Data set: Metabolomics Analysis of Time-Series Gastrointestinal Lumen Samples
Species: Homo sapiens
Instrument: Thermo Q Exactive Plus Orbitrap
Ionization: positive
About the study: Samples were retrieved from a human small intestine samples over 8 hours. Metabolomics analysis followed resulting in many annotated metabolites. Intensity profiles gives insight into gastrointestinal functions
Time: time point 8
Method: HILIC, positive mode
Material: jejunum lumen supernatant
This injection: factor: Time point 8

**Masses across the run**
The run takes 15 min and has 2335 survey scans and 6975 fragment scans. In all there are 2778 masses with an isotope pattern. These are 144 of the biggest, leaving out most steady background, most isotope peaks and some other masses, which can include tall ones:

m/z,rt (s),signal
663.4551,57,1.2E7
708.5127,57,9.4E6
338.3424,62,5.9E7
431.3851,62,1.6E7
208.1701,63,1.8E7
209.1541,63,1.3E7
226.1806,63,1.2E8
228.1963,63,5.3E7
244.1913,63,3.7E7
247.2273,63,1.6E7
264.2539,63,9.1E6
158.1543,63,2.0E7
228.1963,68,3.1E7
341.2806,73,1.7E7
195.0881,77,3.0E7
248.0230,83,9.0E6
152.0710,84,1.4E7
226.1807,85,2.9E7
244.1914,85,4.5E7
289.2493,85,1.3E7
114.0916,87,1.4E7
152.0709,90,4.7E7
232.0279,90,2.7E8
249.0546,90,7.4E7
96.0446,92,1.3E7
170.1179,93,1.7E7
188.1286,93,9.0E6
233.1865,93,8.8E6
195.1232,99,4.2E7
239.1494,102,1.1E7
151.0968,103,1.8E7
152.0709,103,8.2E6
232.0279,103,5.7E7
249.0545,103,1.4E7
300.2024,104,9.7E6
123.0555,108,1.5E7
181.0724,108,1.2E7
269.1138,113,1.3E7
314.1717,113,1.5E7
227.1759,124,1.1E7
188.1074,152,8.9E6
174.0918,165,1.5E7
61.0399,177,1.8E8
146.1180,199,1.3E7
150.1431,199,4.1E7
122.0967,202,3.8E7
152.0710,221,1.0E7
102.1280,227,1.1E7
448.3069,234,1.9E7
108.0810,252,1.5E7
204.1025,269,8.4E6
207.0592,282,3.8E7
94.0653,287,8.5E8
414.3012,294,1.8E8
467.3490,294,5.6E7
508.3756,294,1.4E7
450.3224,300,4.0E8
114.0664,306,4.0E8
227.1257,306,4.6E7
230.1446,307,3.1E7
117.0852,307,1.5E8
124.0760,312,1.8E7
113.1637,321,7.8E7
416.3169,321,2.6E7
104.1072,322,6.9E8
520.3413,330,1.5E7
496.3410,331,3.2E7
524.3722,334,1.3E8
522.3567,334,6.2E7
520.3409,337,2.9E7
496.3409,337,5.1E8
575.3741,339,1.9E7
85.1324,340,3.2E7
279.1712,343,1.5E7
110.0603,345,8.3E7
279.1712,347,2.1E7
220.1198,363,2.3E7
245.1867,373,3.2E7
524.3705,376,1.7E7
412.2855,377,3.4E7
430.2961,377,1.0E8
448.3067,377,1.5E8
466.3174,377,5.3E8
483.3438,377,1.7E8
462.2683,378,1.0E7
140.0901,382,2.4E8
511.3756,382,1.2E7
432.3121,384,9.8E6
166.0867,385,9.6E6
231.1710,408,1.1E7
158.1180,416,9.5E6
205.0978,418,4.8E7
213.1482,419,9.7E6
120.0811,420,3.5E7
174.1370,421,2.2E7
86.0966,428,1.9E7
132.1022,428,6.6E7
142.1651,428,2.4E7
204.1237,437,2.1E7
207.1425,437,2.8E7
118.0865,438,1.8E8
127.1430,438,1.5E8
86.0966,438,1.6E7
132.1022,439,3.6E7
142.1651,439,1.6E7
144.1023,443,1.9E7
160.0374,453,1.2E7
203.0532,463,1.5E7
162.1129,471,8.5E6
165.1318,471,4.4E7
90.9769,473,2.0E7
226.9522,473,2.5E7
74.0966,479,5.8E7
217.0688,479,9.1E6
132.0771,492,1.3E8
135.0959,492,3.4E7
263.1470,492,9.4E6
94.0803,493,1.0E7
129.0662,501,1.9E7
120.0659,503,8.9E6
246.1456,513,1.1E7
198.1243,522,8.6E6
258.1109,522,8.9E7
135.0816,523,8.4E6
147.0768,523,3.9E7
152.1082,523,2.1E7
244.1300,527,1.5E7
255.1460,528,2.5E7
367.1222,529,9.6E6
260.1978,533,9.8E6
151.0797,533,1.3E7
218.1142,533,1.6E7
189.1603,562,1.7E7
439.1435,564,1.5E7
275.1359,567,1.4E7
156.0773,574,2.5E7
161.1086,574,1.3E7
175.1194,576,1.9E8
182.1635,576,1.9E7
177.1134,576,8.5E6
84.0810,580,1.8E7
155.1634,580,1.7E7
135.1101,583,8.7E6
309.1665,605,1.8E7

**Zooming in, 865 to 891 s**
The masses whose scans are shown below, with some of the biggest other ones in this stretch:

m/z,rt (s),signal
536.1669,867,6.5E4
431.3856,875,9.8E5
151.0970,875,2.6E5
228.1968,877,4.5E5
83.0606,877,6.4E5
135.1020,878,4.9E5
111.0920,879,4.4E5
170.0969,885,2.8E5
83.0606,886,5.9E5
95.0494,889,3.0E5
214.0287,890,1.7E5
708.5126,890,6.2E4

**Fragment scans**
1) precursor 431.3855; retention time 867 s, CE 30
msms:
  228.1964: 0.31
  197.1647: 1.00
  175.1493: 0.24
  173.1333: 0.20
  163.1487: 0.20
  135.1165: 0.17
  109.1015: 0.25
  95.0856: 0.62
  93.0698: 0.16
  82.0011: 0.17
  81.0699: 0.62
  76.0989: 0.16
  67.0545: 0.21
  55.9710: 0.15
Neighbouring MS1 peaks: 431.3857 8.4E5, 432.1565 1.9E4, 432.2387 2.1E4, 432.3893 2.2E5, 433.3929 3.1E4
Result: Level 4: C24H51N2O4+.
Assigned peaks:
- m/z 228.1964 C13H26NO2+
- m/z 197.1647 C11H21N2O+
- m/z 175.1493 C13H19+
- m/z 173.1333 C13H17+
- m/z 163.1487 C12H19+
- m/z 135.1165 C10H15+
- m/z 109.1015 C8H13+
- m/z 95.0856 C7H11+
- m/z 93.0698 C7H9+
- m/z 81.0699 C6H9+
- m/z 67.0545 C5H7+

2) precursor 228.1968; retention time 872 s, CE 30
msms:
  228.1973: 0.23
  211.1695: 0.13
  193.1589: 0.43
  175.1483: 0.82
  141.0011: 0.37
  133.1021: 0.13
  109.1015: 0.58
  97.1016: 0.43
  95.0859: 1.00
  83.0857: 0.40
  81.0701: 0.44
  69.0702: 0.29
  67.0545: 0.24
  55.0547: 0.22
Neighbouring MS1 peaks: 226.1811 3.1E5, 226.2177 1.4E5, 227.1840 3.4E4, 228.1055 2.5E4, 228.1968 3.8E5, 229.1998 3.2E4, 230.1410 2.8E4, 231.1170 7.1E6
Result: The ion is C13H26NO2+.
Assigned peaks:
- m/z 228.1973 precursor
- m/z 211.1695 C13H23O2+
- m/z 193.1589 C13H21O+
- m/z 175.1483 C13H19+
- m/z 133.1021 C10H13+
- m/z 109.1015 C8H13+
- m/z 97.1016 C7H13+
- m/z 95.0859 C7H11+
- m/z 83.0857 C6H11+
- m/z 81.0701 C6H9+
- m/z 69.0702 C5H9+
- m/z 67.0545 C5H7+
- m/z 55.0547 C4H7+

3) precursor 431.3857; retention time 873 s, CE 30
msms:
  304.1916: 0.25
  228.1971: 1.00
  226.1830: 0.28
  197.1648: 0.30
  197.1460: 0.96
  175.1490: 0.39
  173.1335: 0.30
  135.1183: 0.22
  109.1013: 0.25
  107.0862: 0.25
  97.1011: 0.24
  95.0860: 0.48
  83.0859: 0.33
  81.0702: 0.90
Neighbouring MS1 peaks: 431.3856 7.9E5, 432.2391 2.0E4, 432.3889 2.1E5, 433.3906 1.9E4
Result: By mass alone: 173.1335 C13H17+, 109.1013 C8H13+, 107.0862 C8H11+, 97.1011 C7H13+, 95.0860 C7H11+, 83.0859 C6H11+, 81.0702 C6H9+.

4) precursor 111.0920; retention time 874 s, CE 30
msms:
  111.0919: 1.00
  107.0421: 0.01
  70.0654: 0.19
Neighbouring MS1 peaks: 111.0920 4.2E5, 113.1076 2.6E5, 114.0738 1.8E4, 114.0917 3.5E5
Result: The ion is C6H11N2+. A better scan would help confirm this.
Assigned peaks:
- m/z 111.0919 precursor
- m/z 70.0654 C4H8N+

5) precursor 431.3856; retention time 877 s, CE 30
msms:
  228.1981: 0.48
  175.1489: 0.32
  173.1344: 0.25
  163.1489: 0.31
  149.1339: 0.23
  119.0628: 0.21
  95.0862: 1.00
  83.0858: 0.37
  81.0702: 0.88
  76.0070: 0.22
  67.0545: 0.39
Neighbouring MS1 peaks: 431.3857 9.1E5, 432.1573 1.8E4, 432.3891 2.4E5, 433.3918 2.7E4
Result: By mass alone: 163.1489 C12H19+, 95.0862 C7H11+, 83.0858 C6H11+, 81.0702 C6H9+, 67.0545 C5H7+.

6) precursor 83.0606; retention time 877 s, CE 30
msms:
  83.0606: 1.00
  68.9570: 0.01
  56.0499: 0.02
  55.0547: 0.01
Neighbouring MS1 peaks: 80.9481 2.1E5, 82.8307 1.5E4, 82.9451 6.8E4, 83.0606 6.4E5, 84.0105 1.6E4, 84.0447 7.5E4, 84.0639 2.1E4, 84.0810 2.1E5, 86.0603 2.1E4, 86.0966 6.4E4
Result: Likely formula C4H6N2 ([M+H]+, ion C4H7N2+). A better scan would help confirm this.
Assigned peaks:
- m/z 83.0606 precursor
- m/z 56.0499 C3H6N+
Structure candidates for C4H6N2 [M+H]+, most likely first:
- Fomepizole, Cc1cn[nH]c1 (23%)
- 4-methylimidazole, Cc1cnc[nH]1 (4%)
- N-methylpyrazole, Cn1cccn1 (4%)
- not listed (69%)

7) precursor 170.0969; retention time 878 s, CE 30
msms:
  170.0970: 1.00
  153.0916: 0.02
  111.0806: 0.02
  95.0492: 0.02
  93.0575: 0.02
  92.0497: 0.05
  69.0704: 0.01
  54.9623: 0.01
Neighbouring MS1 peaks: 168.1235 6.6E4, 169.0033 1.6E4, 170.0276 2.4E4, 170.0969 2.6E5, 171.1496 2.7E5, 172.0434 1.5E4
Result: The ion is C12H12N+.

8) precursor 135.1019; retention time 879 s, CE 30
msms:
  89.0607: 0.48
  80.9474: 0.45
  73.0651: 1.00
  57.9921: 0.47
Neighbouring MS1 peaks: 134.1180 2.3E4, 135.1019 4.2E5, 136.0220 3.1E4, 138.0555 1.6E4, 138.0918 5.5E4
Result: Tentatively 2-(2-Ethoxyethoxy)ethanol, CCOCCOCCO (C6H14O3, [M+H]+). Likely class: Organooxygen compounds.
Assigned peaks:
- m/z 89.0607 C4H9O2+
- m/z 73.0651 C4H9O+
Structure candidates for C6H14O3 [M+H]+, most likely first:
- 2-(2-Ethoxyethoxy)ethanol, CCOCCOCCO (60%)
- 1-ethylperoxy-3-methoxypropane, CCOOCCCOC (5%)
- not listed (35%)

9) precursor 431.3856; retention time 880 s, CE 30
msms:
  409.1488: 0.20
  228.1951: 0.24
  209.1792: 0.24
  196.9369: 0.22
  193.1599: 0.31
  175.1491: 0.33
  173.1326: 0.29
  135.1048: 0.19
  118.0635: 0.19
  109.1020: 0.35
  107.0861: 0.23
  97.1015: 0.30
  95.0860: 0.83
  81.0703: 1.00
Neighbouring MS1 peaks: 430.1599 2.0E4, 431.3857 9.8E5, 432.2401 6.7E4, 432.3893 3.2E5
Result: By mass alone: 173.1326 C13H17+, 107.0861 C8H11+, 97.1015 C7H13+, 95.0860 C7H11+, 81.0703 C6H9+.

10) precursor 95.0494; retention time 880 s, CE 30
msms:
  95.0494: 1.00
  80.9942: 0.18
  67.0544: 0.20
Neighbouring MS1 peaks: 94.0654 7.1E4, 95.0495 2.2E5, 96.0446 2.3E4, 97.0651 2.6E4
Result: Tentatively Phenol, Oc1ccccc1 (C6H6O, [M+H]+). A better scan would help confirm this.
Assigned peaks:
- m/z 95.0494 precursor
- m/z 67.0544 C5H7+
Structure candidates for C6H6O [M+H]+, most likely first:
- Phenol, Oc1ccccc1 (64%)
- bicyclo[2.2.0]hex-5-en-2-one, O=C1CC2C=CC12 (3%)
- not listed (33%)

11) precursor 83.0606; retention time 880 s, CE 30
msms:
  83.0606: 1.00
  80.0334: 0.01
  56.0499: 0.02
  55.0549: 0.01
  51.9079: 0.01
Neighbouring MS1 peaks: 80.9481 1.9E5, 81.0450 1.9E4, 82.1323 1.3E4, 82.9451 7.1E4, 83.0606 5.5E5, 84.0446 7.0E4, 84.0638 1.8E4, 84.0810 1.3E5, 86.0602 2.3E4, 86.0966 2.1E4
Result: Likely formula C4H6N2 ([M+H]+, ion C4H7N2+). A better scan would help confirm this.
Assigned peaks:
- m/z 83.0606 precursor
- m/z 56.0499 C3H6N+
Structure candidates for C4H6N2 [M+H]+, most likely first:
- Fomepizole, Cc1cn[nH]c1 (31%)
- 4-methylimidazole, Cc1cnc[nH]1 (5%)
- N-methylpyrazole, Cn1cccn1 (3%)
- 5-methyl-1H-pyrazole, Cc1ccn[nH]1 (3%)
- 1-Methylimidazole, Cn1ccnc1 (3%)
- not listed (55%)

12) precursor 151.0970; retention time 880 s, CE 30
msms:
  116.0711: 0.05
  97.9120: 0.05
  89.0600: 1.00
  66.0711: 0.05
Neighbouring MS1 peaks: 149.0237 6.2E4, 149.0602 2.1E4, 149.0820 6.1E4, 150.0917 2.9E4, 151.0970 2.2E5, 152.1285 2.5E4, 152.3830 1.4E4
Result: Likely formula C6H14O4 ([M+H]+, ion C6H15O4+).
Assigned peaks:
- m/z 89.0600 C4H9O2+
Structure candidates for C6H14O4 [M+H]+, most likely first:
- Triethylene glycol, OCCOCCOCCO (41%)
- not listed (59%)

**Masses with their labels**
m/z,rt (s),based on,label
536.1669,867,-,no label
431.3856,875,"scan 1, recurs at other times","C24H51N2O4+ (perhaps background, or a peak's tail)"
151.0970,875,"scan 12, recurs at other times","probably C6H14O4 [M+H]+ (perhaps background, or a peak's tail)"
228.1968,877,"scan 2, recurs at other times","C13H26NO2+ (perhaps background, or a peak's tail)"
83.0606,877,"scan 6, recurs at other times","probably C4H6N2 [M+H]+ (perhaps background, or a peak's tail)"
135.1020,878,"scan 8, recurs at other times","tentatively 2-(2-Ethoxyethoxy)ethanol, C6H14O3 [M+H]+, usually a lab contaminant (perhaps background, or a peak's tail)"
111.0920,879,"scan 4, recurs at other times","probably C6H11N2+ (perhaps background, or a peak's tail)"
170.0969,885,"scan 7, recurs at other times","probably C12H12N+ (perhaps background, or a peak's tail)"
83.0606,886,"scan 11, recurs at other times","probably C4H6N2 [M+H]+ (perhaps background, or a peak's tail)"
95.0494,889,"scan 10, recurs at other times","tentatively Phenol, C6H6O [M+H]+ (perhaps background, or a peak's tail)"
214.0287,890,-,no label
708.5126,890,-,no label